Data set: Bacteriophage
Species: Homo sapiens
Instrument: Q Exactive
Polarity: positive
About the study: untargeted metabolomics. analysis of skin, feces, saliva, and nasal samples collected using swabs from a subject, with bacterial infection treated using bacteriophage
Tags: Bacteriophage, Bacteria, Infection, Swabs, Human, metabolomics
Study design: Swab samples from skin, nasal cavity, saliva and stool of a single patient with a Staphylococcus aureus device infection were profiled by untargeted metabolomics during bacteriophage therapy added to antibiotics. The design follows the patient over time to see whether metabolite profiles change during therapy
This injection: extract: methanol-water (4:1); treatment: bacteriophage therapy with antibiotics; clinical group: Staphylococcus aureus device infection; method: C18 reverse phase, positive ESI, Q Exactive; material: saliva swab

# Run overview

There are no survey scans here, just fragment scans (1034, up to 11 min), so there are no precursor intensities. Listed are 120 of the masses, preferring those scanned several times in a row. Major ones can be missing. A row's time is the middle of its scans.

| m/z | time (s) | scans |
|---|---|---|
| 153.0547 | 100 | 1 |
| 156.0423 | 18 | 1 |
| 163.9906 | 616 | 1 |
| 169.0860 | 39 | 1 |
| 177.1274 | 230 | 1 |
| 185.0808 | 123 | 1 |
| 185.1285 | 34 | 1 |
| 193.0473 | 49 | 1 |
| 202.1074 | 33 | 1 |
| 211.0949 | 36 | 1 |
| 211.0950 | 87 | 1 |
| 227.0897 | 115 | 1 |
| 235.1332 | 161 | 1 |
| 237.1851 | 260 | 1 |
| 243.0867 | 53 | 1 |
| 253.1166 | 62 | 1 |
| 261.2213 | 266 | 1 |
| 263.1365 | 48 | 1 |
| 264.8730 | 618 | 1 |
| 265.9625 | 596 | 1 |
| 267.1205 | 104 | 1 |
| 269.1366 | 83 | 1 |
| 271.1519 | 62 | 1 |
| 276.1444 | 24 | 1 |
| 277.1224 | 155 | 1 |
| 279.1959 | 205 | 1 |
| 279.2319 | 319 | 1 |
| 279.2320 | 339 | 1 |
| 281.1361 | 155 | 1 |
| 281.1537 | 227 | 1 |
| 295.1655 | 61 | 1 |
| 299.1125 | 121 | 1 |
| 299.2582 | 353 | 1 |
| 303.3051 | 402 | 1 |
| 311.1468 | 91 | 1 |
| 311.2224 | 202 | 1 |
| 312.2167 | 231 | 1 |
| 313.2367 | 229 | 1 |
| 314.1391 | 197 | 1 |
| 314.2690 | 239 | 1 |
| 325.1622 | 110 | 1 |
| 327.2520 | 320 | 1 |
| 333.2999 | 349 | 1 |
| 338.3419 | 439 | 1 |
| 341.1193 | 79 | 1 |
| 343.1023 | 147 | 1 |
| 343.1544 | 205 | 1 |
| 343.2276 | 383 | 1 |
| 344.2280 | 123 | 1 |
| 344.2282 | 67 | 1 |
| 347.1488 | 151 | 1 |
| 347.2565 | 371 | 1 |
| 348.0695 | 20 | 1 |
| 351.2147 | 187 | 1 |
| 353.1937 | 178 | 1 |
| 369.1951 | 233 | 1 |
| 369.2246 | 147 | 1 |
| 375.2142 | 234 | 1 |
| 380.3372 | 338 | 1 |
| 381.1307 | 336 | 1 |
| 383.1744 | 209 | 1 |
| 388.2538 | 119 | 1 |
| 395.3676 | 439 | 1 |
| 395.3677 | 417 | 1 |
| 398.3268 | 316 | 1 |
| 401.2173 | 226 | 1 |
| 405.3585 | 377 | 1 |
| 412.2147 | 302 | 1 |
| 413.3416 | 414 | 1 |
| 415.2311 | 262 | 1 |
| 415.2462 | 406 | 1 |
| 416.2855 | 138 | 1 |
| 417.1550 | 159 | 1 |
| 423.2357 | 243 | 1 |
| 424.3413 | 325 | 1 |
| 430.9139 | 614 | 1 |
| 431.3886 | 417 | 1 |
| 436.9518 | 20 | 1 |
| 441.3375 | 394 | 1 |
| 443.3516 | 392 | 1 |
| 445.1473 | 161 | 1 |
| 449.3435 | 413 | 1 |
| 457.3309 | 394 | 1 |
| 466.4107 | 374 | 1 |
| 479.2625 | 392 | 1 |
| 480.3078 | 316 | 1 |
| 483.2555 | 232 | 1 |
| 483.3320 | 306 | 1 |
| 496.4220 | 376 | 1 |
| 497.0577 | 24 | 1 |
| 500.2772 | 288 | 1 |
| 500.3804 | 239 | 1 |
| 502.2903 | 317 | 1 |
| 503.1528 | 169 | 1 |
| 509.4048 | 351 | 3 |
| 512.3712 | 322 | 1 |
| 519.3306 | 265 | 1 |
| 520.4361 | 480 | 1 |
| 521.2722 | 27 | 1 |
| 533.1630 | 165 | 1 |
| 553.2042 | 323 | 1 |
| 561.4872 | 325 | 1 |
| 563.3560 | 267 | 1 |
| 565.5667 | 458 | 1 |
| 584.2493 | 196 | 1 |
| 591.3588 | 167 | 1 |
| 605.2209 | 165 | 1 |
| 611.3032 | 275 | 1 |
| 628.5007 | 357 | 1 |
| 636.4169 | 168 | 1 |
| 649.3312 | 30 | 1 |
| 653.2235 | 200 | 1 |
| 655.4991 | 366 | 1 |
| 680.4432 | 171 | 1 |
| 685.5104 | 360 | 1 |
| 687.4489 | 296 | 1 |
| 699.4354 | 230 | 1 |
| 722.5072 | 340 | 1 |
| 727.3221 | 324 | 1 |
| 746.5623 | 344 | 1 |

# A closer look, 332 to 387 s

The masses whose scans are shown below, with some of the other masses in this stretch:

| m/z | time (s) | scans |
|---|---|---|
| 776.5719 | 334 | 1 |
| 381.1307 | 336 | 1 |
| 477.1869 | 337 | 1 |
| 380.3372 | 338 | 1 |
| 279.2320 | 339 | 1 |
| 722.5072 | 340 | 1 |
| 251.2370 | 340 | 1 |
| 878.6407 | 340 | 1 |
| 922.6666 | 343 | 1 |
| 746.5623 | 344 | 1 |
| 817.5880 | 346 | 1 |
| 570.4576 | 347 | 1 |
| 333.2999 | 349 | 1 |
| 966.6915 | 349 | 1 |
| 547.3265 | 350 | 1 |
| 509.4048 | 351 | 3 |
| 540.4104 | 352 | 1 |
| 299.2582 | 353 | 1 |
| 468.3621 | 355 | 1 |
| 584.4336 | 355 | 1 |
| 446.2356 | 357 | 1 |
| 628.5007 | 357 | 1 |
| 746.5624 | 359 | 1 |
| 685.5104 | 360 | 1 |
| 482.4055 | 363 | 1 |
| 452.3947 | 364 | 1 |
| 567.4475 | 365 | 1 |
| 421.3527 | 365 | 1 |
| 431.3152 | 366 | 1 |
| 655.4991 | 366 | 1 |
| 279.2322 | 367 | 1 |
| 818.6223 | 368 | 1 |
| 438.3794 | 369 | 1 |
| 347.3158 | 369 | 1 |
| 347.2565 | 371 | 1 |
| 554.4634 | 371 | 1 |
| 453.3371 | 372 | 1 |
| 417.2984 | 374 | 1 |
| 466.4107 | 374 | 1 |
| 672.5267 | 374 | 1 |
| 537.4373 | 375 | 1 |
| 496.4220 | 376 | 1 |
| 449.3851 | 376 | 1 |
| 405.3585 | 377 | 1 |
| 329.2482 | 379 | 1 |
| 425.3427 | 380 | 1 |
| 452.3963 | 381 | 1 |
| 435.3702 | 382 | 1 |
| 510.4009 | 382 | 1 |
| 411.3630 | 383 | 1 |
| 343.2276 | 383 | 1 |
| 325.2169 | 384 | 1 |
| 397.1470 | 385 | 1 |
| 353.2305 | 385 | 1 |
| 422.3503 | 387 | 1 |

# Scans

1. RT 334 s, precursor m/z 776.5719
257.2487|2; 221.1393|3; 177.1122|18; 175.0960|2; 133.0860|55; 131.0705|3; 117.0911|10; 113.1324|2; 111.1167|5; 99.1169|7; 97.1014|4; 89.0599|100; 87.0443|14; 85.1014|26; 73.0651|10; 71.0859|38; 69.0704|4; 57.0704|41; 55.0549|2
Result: Ion C38H82NO14+, likely [M+NH4]+ of C38H78O14; structure open. Confidence 0.93. Class: Organooxygen compounds.
Peaks: 177.1122 C8H17O4+; 133.0860 C6H13O3+; 117.0911 C6H13O2+; 111.1167 C8H15+; 99.1169 C7H15+; 97.1014 C7H13+; 89.0599 C4H9O2+; 87.0443 C4H7O2+; 85.1014 C6H13+; 73.0651 C4H9O+; 71.0859 C5H11+; 57.0704 C4H9+
Structure candidates for C38H78O14 [M+NH4]+, most likely first: CCCCCCCCCCCCOCCOCCOCCOCCOCCOCCOCCOCCOCCOCCOCCOCCOCCO (47%); none of these (53%)

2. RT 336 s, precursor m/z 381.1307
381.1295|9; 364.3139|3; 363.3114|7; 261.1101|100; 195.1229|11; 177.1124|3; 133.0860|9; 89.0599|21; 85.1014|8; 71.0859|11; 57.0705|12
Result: Ion C20H22NaO6+, likely [M+Na]+ of C20H22O6; structure open. Confidence 0.92.
Peaks: 381.1295 C20H22NaO6+ precursor; 261.1101 C13H18NaO4+; 133.0860 C6H13O3+; 89.0599 C4H9O2+; 85.1014 C6H13+; 71.0859 C5H11+; 57.0705 C4H9+
Structure candidates for C20H22O6 [M+Na]+, most likely first: 6-(2-hydroxybenzoyl)oxyhexyl 2-hydroxybenzoate, O=C(OCCCCCCOC(=O)c1ccccc1O)c1ccccc1O (41%); none of these (59%)

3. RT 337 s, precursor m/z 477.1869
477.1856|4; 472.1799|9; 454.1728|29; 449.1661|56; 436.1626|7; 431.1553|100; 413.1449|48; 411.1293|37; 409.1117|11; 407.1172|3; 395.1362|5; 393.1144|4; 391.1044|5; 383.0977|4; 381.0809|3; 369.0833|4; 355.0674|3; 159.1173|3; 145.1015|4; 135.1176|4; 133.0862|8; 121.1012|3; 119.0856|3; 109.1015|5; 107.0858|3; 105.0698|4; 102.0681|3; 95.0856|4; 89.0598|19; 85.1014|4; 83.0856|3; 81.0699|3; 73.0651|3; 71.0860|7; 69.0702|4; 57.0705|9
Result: Fragments with one fitting formula: 133.0862 C6H13O3+, 109.1015 C8H13+, 89.0598 C4H9O2+, 71.0860 C5H11+, 57.0705 C4H9+. Possible markers: 89.0598 (polyethylene glycol unit).

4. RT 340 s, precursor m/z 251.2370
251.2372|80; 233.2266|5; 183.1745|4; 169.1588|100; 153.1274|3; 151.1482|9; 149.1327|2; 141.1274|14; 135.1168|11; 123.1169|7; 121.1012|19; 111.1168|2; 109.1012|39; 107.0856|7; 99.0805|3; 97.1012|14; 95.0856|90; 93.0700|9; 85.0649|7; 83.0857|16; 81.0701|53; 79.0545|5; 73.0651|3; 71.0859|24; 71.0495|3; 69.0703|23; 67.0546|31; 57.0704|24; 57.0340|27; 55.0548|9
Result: Composition C17H31O+; not identified further. Confidence 1.00. Class: Organooxygen compounds.
Peaks: 251.2372 C17H31O+ precursor; 233.2266 C17H29+ (H2O lost); 169.1588 C11H21O+ (C6H10 lost); 151.1482 C11H19+; 141.1274 C9H17O+; 135.1168 C10H15+; 123.1169 C9H15+; 121.1012 C9H13+; 109.1012 C8H13+; 107.0856 C8H11+; 97.1012 C7H13+; 95.0856 C7H11+; 93.0700 C7H9+; 85.0649 C5H9O+; 83.0857 C6H11+; 81.0701 C6H9+; 79.0545 C6H7+; 71.0859 C5H11+; 69.0703 C5H9+; 67.0546 C5H7+; 57.0704 C4H9+; 57.0340 C3H5O+; 55.0548 C4H7+

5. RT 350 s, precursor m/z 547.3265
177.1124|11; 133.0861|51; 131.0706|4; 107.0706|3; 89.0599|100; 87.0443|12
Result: Ion C31H47O8+; neutral C31H46O8, RDBE 9; structure open.
Peaks: 131.0706 C6H11O3+; 87.0443 C4H7O2+

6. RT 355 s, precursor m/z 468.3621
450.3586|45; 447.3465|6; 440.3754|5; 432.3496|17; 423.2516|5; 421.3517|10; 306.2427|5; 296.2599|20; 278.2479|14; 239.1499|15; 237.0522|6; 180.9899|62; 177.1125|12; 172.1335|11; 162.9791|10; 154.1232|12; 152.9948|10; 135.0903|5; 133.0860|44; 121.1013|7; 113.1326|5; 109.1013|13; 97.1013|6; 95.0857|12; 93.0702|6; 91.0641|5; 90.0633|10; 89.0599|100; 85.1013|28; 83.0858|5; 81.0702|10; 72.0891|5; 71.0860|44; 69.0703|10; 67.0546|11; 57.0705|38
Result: Fragments with one fitting formula: 172.1335 C9H18NO2+, 154.1232 C9H16NO+, 133.0860 C6H13O3+, 121.1013 C9H13+, 113.1326 C8H17+, 109.1013 C8H13+, 97.1013 C7H13+, 95.0857 C7H11+, 93.0702 C7H9+, 89.0599 C4H9O2+, 85.1013 C6H13+, 83.0858 C6H11+, 81.0702 C6H9+, 71.0860 C5H11+, 69.0703 C5H9+, 67.0546 C5H7+, 57.0705 C4H9+. Possible markers: 133.0860 (polyethylene glycol unit), 89.0599 (polyethylene glycol unit).

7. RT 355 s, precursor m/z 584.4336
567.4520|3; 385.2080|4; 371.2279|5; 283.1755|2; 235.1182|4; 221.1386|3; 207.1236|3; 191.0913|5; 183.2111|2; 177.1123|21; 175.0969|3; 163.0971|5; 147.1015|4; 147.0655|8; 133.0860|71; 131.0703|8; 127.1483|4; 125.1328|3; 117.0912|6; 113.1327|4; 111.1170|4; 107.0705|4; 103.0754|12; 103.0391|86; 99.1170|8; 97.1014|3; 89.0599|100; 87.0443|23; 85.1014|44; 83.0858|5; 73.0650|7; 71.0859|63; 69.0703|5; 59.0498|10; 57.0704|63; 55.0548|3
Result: Fragments with one fitting formula: 147.0655 C6H11O4+, 133.0860 C6H13O3+, 131.0703 C6H11O3+, 117.0912 C6H13O2+, 103.0754 C5H11O2+, 103.0391 C4H7O3+, 99.1170 C7H15+, 89.0599 C4H9O2+, 87.0443 C4H7O2+, 85.1014 C6H13+, 73.0650 C4H9O+, 71.0859 C5H11+, 69.0703 C5H9+, 59.0498 C3H7O+, 57.0704 C4H9+. Possible markers: 133.0860 (polyethylene glycol unit), 89.0599 (polyethylene glycol unit).

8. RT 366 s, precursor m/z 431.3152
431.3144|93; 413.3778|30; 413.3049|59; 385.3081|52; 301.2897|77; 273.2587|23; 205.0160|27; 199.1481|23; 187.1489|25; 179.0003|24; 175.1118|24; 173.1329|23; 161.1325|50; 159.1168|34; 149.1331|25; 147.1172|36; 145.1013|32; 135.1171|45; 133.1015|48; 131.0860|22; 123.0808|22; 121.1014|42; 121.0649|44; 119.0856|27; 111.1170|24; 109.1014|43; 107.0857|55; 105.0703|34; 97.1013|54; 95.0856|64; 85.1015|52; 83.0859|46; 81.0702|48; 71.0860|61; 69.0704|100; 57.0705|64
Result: Composition C27H43O4+; not identified further. Confidence 1.00.
Peaks: 431.3144 C27H43O4+ precursor; 413.3049 C27H41O3+ (H2O lost); 301.2897 C22H37+; 273.2587 C20H33+; 199.1481 C15H19+; 187.1489 C14H19+; 175.1118 C12H15O+; 173.1329 C13H17+; 161.1325 C12H17+; 159.1168 C12H15+; 149.1331 C11H17+; 147.1172 C11H15+; 145.1013 C11H13+; 135.1171 C10H15+; 133.1015 C10H13+; 131.0860 C10H11+; 123.0808 C8H11O+; 121.1014 C9H13+; 121.0649 C8H9O+; 119.0856 C9H11+; 111.1170 C8H15+; 109.1014 C8H13+; 107.0857 C8H11+; 105.0703 C8H9+; 97.1013 C7H13+; 95.0856 C7H11+; 85.1015 C6H13+; 83.0859 C6H11+; 81.0702 C6H9+; 71.0860 C5H11+; 69.0704 C5H9+; 57.0705 C4H9+

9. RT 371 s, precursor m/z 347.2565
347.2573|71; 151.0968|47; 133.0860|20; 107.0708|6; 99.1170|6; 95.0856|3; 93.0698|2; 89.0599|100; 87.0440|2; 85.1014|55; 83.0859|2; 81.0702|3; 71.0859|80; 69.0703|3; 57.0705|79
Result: Ion formula probably C20H36NaO3+. This ion alone may not settle the call. Confidence 0.79.
Peaks: 347.2573 C20H36NaO3+ precursor; 107.0708 C4H11O3+; 99.1170 C7H15+; 85.1014 C6H13+; 71.0859 C5H11+; 57.0705 C4H9+

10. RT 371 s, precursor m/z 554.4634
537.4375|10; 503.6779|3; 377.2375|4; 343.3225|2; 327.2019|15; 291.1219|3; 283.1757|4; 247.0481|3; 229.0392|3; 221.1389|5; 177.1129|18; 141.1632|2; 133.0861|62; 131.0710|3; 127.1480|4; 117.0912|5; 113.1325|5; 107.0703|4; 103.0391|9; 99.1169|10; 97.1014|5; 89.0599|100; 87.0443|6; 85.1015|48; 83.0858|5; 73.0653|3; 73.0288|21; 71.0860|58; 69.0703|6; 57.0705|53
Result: [M+NH4]+ of C29H60O8; a weak lead is CCCCCCCCCCCCCCCOCCOCCOCCOCCOCCOCCOCCO or something close to it. Confidence 0.64. Class: Organooxygen compounds.
Peaks: 537.4375 C29H61O8+ (NH3 lost); 327.2019 C14H31O8+; 283.1757 C12H27O7+; 117.0912 C6H13O2+; 113.1325 C8H17+; 107.0703 C4H11O3+; 103.0391 C4H7O3+; 99.1169 C7H15+; 97.1014 C7H13+; 87.0443 C4H7O2+; 85.1015 C6H13+; 83.0858 C6H11+; 73.0288 C3H5O2+; 71.0860 C5H11+; 69.0703 C5H9+; 57.0705 C4H9+

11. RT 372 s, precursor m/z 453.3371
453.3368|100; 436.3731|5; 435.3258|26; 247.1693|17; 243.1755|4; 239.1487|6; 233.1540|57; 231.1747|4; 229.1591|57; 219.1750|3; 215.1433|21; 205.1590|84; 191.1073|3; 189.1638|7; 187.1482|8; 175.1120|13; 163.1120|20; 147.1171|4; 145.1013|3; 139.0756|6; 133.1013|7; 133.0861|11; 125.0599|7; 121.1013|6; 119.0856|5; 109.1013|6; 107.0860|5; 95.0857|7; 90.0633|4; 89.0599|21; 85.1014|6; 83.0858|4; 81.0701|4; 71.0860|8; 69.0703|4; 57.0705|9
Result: Composition C30H45O3+; not identified further. Confidence 0.92.
Peaks: 453.3368 C30H45O3+ precursor; 435.3258 C30H43O2+ (H2O lost); 247.1693 C16H23O2+; 243.1755 C17H23O+; 233.1540 C15H21O2+; 231.1747 C16H23O+; 229.1591 C16H21O+; 215.1433 C15H19O+; 205.1590 C14H21O+; 189.1638 C14H21+; 187.1482 C14H19+; 175.1120 C12H15O+; 163.1120 C11H15O+; 147.1171 C11H15+; 145.1013 C11H13+; 139.0756 C8H11O2+; 133.1013 C10H13+; 125.0599 C7H9O2+; 121.1013 C9H13+; 119.0856 C9H11+; 109.1013 C8H13+; 107.0860 C8H11+; 95.0857 C7H11+; 85.1014 C6H13+; 83.0858 C6H11+; 81.0701 C6H9+; 71.0860 C5H11+; 69.0703 C5H9+; 57.0705 C4H9+

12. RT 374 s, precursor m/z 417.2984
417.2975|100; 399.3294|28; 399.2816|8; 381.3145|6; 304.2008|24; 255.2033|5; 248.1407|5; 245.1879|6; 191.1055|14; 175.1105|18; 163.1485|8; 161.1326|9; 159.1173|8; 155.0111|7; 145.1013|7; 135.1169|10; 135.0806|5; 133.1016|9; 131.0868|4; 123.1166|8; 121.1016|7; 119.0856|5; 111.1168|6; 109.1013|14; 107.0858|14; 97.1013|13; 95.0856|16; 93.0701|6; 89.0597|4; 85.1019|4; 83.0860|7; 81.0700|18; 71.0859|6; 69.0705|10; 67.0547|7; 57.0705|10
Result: Ion formula probably C24H42NaO4+. This scan alone may not settle the call. Confidence 0.73.
Peaks: 417.2975 C24H42NaO4+ precursor; 245.1879 C15H26NaO+; 175.1105 C10H16NaO+; 163.1485 C12H19+; 161.1326 C12H17+; 159.1173 C12H15+; 145.1013 C11H13+; 135.1169 C10H15+; 135.0806 C9H11O+; 133.1016 C10H13+; 123.1166 C9H15+; 121.1016 C9H13+; 119.0856 C9H11+; 111.1168 C8H15+; 109.1013 C8H13+; 107.0858 C8H11+; 97.1013 C7H13+; 95.0856 C7H11+; 93.0701 C7H9+; 85.1019 C6H13+; 83.0860 C6H11+; 81.0700 C6H9+; 71.0859 C5H11+; 69.0705 C5H9+; 67.0547 C5H7+; 57.0705 C4H9+

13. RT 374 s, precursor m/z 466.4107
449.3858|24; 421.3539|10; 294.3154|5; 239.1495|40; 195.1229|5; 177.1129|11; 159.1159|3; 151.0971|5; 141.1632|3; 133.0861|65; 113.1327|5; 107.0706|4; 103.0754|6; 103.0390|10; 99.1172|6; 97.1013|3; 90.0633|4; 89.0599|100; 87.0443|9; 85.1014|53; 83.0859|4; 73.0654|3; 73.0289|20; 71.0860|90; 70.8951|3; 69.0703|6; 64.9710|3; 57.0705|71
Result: Ion C25H56NO6+, likely [M+NH4]+ of C25H52O6; structure open. Confidence 0.96. Class: Organooxygen compounds.
Peaks: 449.3858 C25H53O6+ (NH3 lost); 421.3539 C23H49O6+ (C2H7N lost); 239.1495 C10H23O6+; 195.1229 C8H19O5+; 151.0971 C6H15O4+; 113.1327 C8H17+; 103.0754 C5H11O2+; 103.0390 C4H7O3+; 99.1172 C7H15+; 87.0443 C4H7O2+; 85.1014 C6H13+; 73.0289 C3H5O2+; 71.0860 C5H11+; 69.0703 C5H9+; 57.0705 C4H9+

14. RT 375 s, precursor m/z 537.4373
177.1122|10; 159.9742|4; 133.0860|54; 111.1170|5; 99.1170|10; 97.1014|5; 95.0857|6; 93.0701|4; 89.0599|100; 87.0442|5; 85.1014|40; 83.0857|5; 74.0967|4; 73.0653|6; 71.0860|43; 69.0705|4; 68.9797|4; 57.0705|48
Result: Comes out with scan 10, and together they fit one molecule, C29H60O8, as [M+NH4]+ there and [M+H]+ here. So this ion is probably C29H61O8+.
Peaks: 111.1170 C8H15+; 99.1170 C7H15+; 97.1014 C7H13+; 95.0857 C7H11+; 87.0442 C4H7O2+; 85.1014 C6H13+; 83.0857 C6H11+; 73.0653 C4H9O+; 71.0860 C5H11+; 69.0705 C5H9+; 57.0705 C4H9+

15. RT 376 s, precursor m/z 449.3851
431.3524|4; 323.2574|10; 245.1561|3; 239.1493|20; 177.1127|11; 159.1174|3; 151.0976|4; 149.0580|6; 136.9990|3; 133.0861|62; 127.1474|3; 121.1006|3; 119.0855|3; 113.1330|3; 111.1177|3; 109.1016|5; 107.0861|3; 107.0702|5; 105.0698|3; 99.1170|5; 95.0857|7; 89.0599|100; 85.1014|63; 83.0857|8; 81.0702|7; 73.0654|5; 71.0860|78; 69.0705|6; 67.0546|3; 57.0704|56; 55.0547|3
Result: Elutes with scan 13, and the two masses fit one molecule, C25H52O6, as [M+NH4]+ there and [M+H]+ here. [M+H]+ of C25H52O6; a weak lead is CCCCCCCCCCCCCCCOCCOCCOCCOCCOCCO or something close to it. Confidence 0.62. Class: Organooxygen compounds.
Peaks: 239.1493 C10H23O6+; 151.0976 C6H15O4+; 109.1016 C8H13+; 107.0702 C4H11O3+; 99.1170 C7H15+; 95.0857 C7H11+; 85.1014 C6H13+; 83.0857 C6H11+; 81.0702 C6H9+; 73.0654 C4H9O+; 71.0860 C5H11+; 69.0705 C5H9+; 57.0704 C4H9+

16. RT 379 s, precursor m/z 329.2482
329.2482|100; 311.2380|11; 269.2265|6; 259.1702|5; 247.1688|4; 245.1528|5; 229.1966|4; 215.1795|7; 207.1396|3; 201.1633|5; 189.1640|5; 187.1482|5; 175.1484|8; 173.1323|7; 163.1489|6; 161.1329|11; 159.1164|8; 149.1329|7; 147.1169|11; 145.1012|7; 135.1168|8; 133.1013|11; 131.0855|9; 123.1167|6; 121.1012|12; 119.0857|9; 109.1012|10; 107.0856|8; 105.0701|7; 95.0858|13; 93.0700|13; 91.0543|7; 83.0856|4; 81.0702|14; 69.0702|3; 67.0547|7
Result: Composition C22H33O2+; not identified further. Confidence 1.00. Class: Fatty Acyls.
Peaks: 329.2482 C22H33O2+ precursor; 311.2380 C22H31O+ (H2O lost); 269.2265 C20H29+ (C2H4O2 lost); 259.1702 C17H23O2+ (C5H10 lost); 247.1688 C16H23O2+ (C6H10 lost); 215.1795 C16H23+; 201.1633 C15H21+; 189.1640 C14H21+; 187.1482 C14H19+; 175.1484 C13H19+; 173.1323 C13H17+; 163.1489 C12H19+; 161.1329 C12H17+; 159.1164 C12H15+; 149.1329 C11H17+; 147.1169 C11H15+; 145.1012 C11H13+; 135.1168 C10H15+; 133.1013 C10H13+; 131.0855 C10H11+; 123.1167 C9H15+; 121.1012 C9H13+; 119.0857 C9H11+; 109.1012 C8H13+; 107.0856 C8H11+; 105.0701 C8H9+; 95.0858 C7H11+; 93.0700 C7H9+; 91.0543 C7H7+; 83.0856 C6H11+; 81.0702 C6H9+; 69.0702 C5H9+; 67.0547 C5H7+

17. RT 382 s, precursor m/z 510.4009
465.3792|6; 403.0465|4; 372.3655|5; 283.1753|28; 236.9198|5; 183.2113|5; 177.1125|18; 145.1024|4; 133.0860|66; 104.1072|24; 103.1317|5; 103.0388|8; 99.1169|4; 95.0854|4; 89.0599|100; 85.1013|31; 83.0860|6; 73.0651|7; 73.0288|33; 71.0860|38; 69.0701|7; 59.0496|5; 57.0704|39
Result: Composition C26H56NO8+; not identified further. Confidence 0.99. Class: Carboxylic acids and derivatives.
Peaks: 465.3792 C25H53O7+ (CH3NO lost); 283.1753 C12H27O7+; 183.2113 C13H27+; 177.1125 C8H17O4+; 133.0860 C6H13O3+; 103.0388 C4H7O3+; 99.1169 C7H15+; 95.0854 C7H11+; 89.0599 C4H9O2+; 85.1013 C6H13+; 83.0860 C6H11+; 73.0651 C4H9O+; 73.0288 C3H5O2+; 71.0860 C5H11+; 69.0701 C5H9+; 59.0496 C3H7O+; 57.0704 C4H9+

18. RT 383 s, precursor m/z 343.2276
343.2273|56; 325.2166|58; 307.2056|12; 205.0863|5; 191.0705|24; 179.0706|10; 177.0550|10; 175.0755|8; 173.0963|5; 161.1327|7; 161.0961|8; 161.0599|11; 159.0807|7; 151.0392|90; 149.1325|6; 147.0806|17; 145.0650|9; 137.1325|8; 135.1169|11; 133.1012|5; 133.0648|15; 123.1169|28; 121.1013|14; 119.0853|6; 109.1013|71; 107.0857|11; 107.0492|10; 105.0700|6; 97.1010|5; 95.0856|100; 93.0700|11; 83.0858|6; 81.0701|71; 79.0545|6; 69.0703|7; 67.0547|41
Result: Formula C22H30O3, ion [M+H]+. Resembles 2-Hydroxy-6-[(8Z,11Z)-8,11,14-pentadecatrien-1-yl]benzoic acid (C=CCC=CCC=CCCCCCCCc1cccc(O)c1C(=O)O) but not peak for peak; possibly an isomer. The spectrum does not place double bonds or branches. Belongs to Benzenoids / Benzene and substituted derivatives.
Peaks: 343.2273 C22H31O3+ precursor; 325.2166 C22H29O2+ (H2O lost); 307.2056 C22H27O+ (2 H2O lost); 191.0705 C11H11O3+; 179.0706 C10H11O3+; 177.0550 C10H9O3+; 175.0755 C11H11O2+; 161.1327 C12H17+; 161.0961 C11H13O+; 161.0599 C10H9O2+; 159.0807 C11H11O+; 151.0392 C8H7O3+; 147.0806 C10H11O+; 145.0650 C10H9O+; 135.1169 C10H15+; 133.0648 C9H9O+; 123.1169 C9H15+; 121.1013 C9H13+; 119.0853 C9H11+; 109.1013 C8H13+; 107.0857 C8H11+; 107.0492 C7H7O+; 105.0700 C8H9+; 95.0856 C7H11+; 93.0700 C7H9+; 81.0701 C6H9+; 79.0545 C6H7+

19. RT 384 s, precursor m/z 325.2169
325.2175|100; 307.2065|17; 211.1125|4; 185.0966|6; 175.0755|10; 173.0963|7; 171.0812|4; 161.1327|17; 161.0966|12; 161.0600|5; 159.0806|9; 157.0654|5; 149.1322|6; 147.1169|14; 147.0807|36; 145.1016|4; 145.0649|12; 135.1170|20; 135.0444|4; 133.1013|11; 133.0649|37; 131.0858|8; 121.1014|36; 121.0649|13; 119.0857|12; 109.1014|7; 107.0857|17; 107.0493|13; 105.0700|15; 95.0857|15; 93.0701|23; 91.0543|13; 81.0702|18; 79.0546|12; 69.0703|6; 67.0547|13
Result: Elutes with scan 18, and the two masses fit one molecule, C22H30O3, as [M+H]+ there and [M+H-H2O]+ here. That would make the ion C22H29O2+.
Peaks: 325.2175 C22H29O2+ precursor; 307.2065 C22H27O+ (H2O lost); 211.1125 C15H15O+; 185.0966 C13H13O+; 175.0755 C11H11O2+; 173.0963 C12H13O+; 171.0812 C12H11O+; 161.1327 C12H17+; 161.0966 C11H13O+; 161.0600 C10H9O2+; 159.0806 C11H11O+; 157.0654 C11H9O+; 149.1322 C11H17+; 147.1169 C11H15+; 147.0807 C10H11O+; 145.1016 C11H13+; 145.0649 C10H9O+; 135.1170 C10H15+; 135.0444 C8H7O2+; 133.1013 C10H13+; 133.0649 C9H9O+; 131.0858 C10H11+; 121.1014 C9H13+; 121.0649 C8H9O+; 119.0857 C9H11+; 109.1014 C8H13+; 107.0857 C8H11+; 107.0493 C7H7O+; 105.0700 C8H9+; 95.0857 C7H11+; 93.0701 C7H9+; 91.0543 C7H7+; 81.0702 C6H9+; 79.0546 C6H7+; 69.0703 C5H9+; 67.0547 C5H7+

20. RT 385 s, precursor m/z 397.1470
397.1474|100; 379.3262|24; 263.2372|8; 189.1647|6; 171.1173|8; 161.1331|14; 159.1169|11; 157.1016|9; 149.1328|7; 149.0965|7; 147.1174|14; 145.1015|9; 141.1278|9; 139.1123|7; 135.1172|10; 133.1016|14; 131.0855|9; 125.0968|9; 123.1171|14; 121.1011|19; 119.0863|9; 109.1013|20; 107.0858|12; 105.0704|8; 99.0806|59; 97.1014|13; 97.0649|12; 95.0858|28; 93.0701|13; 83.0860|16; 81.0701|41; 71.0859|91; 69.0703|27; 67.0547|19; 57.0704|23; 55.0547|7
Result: Ranked ion formulas (unconfirmed): C23H25O4S+ 0.64; C17H26NaO9+ 0.20. If C23H25O4S+: assigned ions: 171.1173 C13H15+, 161.1331 C12H17+, 159.1169 C12H15+, 157.1016 C12H13+, 149.1328 C11H17+, 149.0965 C10H13O+, 147.1174 C11H15+, 145.1015 C11H13+, 141.1278 C9H17O+, 139.1123 C9H15O+, 135.1172 C10H15+, 133.1016 C10H13+, 131.0855 C10H11+, 125.0968 C8H13O+, 123.1171 C9H15+, 121.1011 C9H13+, 119.0863 C9H11+, 109.1013 C8H13+, 107.0858 C8H11+, 105.0704 C8H9+, 99.0806 C6H11O+, 97.1014 C7H13+, 97.0649 C6H9O+, 95.0858 C7H11+, 93.0701 C7H9+, 83.0860 C6H11+, 81.0701 C6H9+, 71.0859 C5H11+, 69.0703 C5H9+, 67.0547 C5H7+, 57.0704 C4H9+, 55.0547 C4H7+.

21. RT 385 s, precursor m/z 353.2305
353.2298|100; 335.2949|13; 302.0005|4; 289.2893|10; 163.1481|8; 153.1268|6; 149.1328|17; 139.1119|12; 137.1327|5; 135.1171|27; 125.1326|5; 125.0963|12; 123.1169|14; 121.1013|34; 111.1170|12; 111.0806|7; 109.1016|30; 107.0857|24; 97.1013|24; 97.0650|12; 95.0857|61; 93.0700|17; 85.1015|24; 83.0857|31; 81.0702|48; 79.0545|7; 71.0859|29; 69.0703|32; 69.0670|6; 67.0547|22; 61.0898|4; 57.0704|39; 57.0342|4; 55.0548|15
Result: Ion C18H34NaO5+, likely [M+Na]+ of C18H34O5; structure open. This ion alone may not settle the call. Confidence 0.88.
Peaks: 353.2298 C18H34NaO5+ precursor; 163.1481 C12H19+; 153.1268 C10H17O+; 149.1328 C11H17+; 139.1119 C9H15O+; 137.1327 C10H17+; 135.1171 C10H15+; 125.1326 C9H17+; 125.0963 C8H13O+; 123.1169 C9H15+; 121.1013 C9H13+; 111.1170 C8H15+; 111.0806 C7H11O+; 109.1016 C8H13+; 107.0857 C8H11+; 97.1013 C7H13+; 97.0650 C6H9O+; 95.0857 C7H11+; 93.0700 C7H9+; 85.1015 C6H13+; 83.0857 C6H11+; 81.0702 C6H9+; 79.0545 C6H7+; 71.0859 C5H11+; 69.0703 C5H9+; 67.0547 C5H7+; 57.0704 C4H9+; 57.0342 C3H5O+; 55.0548 C4H7+

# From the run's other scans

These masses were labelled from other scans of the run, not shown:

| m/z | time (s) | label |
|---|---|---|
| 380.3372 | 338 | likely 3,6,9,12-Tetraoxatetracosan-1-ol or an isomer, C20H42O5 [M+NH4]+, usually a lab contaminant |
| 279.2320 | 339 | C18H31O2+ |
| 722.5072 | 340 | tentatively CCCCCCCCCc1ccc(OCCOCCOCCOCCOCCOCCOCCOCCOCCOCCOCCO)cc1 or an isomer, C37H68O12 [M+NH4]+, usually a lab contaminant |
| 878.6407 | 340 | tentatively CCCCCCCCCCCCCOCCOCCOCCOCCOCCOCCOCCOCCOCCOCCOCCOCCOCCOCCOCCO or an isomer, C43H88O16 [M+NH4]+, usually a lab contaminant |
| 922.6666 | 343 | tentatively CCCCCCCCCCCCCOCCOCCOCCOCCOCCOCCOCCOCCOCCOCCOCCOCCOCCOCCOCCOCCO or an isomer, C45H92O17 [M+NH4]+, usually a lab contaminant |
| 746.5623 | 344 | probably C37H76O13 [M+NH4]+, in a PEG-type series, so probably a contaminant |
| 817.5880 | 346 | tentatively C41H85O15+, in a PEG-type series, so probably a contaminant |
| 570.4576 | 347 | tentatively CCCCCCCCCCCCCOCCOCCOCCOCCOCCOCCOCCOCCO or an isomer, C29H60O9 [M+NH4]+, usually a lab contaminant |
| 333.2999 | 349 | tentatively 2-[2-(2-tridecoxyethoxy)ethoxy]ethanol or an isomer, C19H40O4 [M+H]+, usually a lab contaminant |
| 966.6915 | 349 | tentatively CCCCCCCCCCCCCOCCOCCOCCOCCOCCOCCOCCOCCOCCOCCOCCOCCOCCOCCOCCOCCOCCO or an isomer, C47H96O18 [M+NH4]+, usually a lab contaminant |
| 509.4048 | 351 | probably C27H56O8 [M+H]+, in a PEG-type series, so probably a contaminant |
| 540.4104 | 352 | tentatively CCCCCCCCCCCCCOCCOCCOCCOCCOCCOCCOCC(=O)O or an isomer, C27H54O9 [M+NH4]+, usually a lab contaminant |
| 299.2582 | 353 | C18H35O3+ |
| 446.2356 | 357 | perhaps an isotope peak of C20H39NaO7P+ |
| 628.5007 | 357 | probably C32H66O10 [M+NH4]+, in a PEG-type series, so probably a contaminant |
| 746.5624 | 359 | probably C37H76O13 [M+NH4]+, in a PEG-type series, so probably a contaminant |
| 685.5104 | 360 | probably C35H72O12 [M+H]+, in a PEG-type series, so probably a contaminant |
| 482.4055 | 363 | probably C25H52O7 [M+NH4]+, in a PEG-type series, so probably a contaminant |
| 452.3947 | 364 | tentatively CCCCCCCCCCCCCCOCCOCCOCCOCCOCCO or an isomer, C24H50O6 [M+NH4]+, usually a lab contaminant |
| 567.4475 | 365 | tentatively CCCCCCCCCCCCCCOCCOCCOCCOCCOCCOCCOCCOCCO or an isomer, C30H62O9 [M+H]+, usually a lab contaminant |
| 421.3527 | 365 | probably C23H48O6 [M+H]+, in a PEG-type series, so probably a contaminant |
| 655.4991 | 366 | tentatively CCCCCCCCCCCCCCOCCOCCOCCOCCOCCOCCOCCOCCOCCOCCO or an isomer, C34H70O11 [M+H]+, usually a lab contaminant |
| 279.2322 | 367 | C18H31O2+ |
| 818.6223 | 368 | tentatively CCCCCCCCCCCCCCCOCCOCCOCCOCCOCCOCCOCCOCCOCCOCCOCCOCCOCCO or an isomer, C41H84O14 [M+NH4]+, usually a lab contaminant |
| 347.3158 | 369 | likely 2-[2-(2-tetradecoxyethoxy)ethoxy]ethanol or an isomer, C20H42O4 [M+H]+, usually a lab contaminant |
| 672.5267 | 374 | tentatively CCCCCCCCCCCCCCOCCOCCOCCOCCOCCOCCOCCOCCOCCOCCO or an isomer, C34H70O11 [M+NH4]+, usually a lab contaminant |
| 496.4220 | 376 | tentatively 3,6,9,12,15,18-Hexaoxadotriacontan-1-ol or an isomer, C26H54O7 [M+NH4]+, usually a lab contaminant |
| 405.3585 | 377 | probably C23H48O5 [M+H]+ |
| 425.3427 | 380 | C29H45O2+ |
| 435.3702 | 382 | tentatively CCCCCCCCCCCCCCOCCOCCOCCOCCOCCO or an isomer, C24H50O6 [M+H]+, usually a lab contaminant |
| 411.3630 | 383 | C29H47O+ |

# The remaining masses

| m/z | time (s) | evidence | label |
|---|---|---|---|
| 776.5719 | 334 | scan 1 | probably C38H78O14 [M+NH4]+, in a PEG-type series, so probably a contaminant |
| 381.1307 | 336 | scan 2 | probably C20H22O6 [M+Na]+ |
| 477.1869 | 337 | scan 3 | not assigned |
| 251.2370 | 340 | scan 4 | C17H31O+ |
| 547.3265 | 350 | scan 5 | C31H47O8+ |
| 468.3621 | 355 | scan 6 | not assigned |
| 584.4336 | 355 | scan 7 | not assigned |
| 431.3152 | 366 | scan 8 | C27H43O4+ |
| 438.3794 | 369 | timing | probably [M+NH4]+ of the molecule that gives 421.3527 (C23H48O6), in a PEG-type series, so probably a contaminant |
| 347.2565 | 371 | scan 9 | tentatively C20H36NaO3+ |
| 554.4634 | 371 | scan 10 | tentatively CCCCCCCCCCCCCCCOCCOCCOCCOCCOCCOCCOCCO or an isomer, C29H60O8 [M+NH4]+, usually a lab contaminant |
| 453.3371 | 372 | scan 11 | C30H45O3+ |
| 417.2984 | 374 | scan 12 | tentatively C24H42NaO4+ |
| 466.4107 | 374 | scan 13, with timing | probably [M+NH4]+ of the molecule that gives 449.3851 (tentatively CCCCCCCCCCCCCCCOCCOCCOCCOCCOCCO or an isomer), usually a lab contaminant |
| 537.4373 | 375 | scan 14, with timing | probably [M+H]+ of the molecule that gives 554.4634 (tentatively CCCCCCCCCCCCCCCOCCOCCOCCOCCOCCOCCOCCO or an isomer), usually a lab contaminant |
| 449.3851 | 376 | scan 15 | tentatively CCCCCCCCCCCCCCCOCCOCCOCCOCCOCCO or an isomer, C25H52O6 [M+H]+, usually a lab contaminant |
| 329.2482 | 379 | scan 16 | C22H33O2+ |
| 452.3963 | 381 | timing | probably [M+NH4]+ of the molecule that gives 435.3702 (tentatively CCCCCCCCCCCCCCOCCOCCOCCOCCOCCO or an isomer), usually a lab contaminant |
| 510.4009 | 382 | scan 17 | C26H56NO8+ |
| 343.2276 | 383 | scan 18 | tentatively 2-Hydroxy-6-[(8Z,11Z)-8,11,14-pentadecatrien-1-yl]benzoic acid or an isomer, C22H30O3 [M+H]+ |
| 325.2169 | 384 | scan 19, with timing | probably [M+H-H2O]+ of the molecule that gives 343.2276 (C22H30O3) |
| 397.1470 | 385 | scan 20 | not assigned |
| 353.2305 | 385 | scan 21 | probably C18H34O5 [M+Na]+ |
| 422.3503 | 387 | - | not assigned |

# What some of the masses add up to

- At 365 s, 2 masses probably come from one molecule, C23H48O6, in a PEG-type series, so probably a contaminant: 421.3527 [M+H]+ and 438.3794 [M+NH4]+.
- At 371 s, 2 masses probably come from one molecule, tentatively CCCCCCCCCCCCCCCOCCOCCOCCOCCOCCOCCOCCO or an isomer (C29H60O8), usually a lab contaminant: 554.4634 [M+NH4]+ and 537.4373 [M+H]+.
- At 376 s, 2 masses probably come from one molecule, tentatively CCCCCCCCCCCCCCCOCCOCCOCCOCCOCCO or an isomer (C25H52O6), usually a lab contaminant: 449.3851 [M+H]+ and 466.4107 [M+NH4]+.
- At 382 s, 2 masses probably come from one molecule, tentatively CCCCCCCCCCCCCCOCCOCCOCCOCCOCCO or an isomer (C24H50O6), usually a lab contaminant: 435.3702 [M+H]+ and 452.3963 [M+NH4]+.
- At 383 s, 2 masses probably come from one molecule, tentatively 2-Hydroxy-6-[(8Z,11Z)-8,11,14-pentadecatrien-1-yl]benzoic acid or an isomer (C22H30O3): 343.2276 [M+H]+ and 325.2169 [M+H-H2O]+.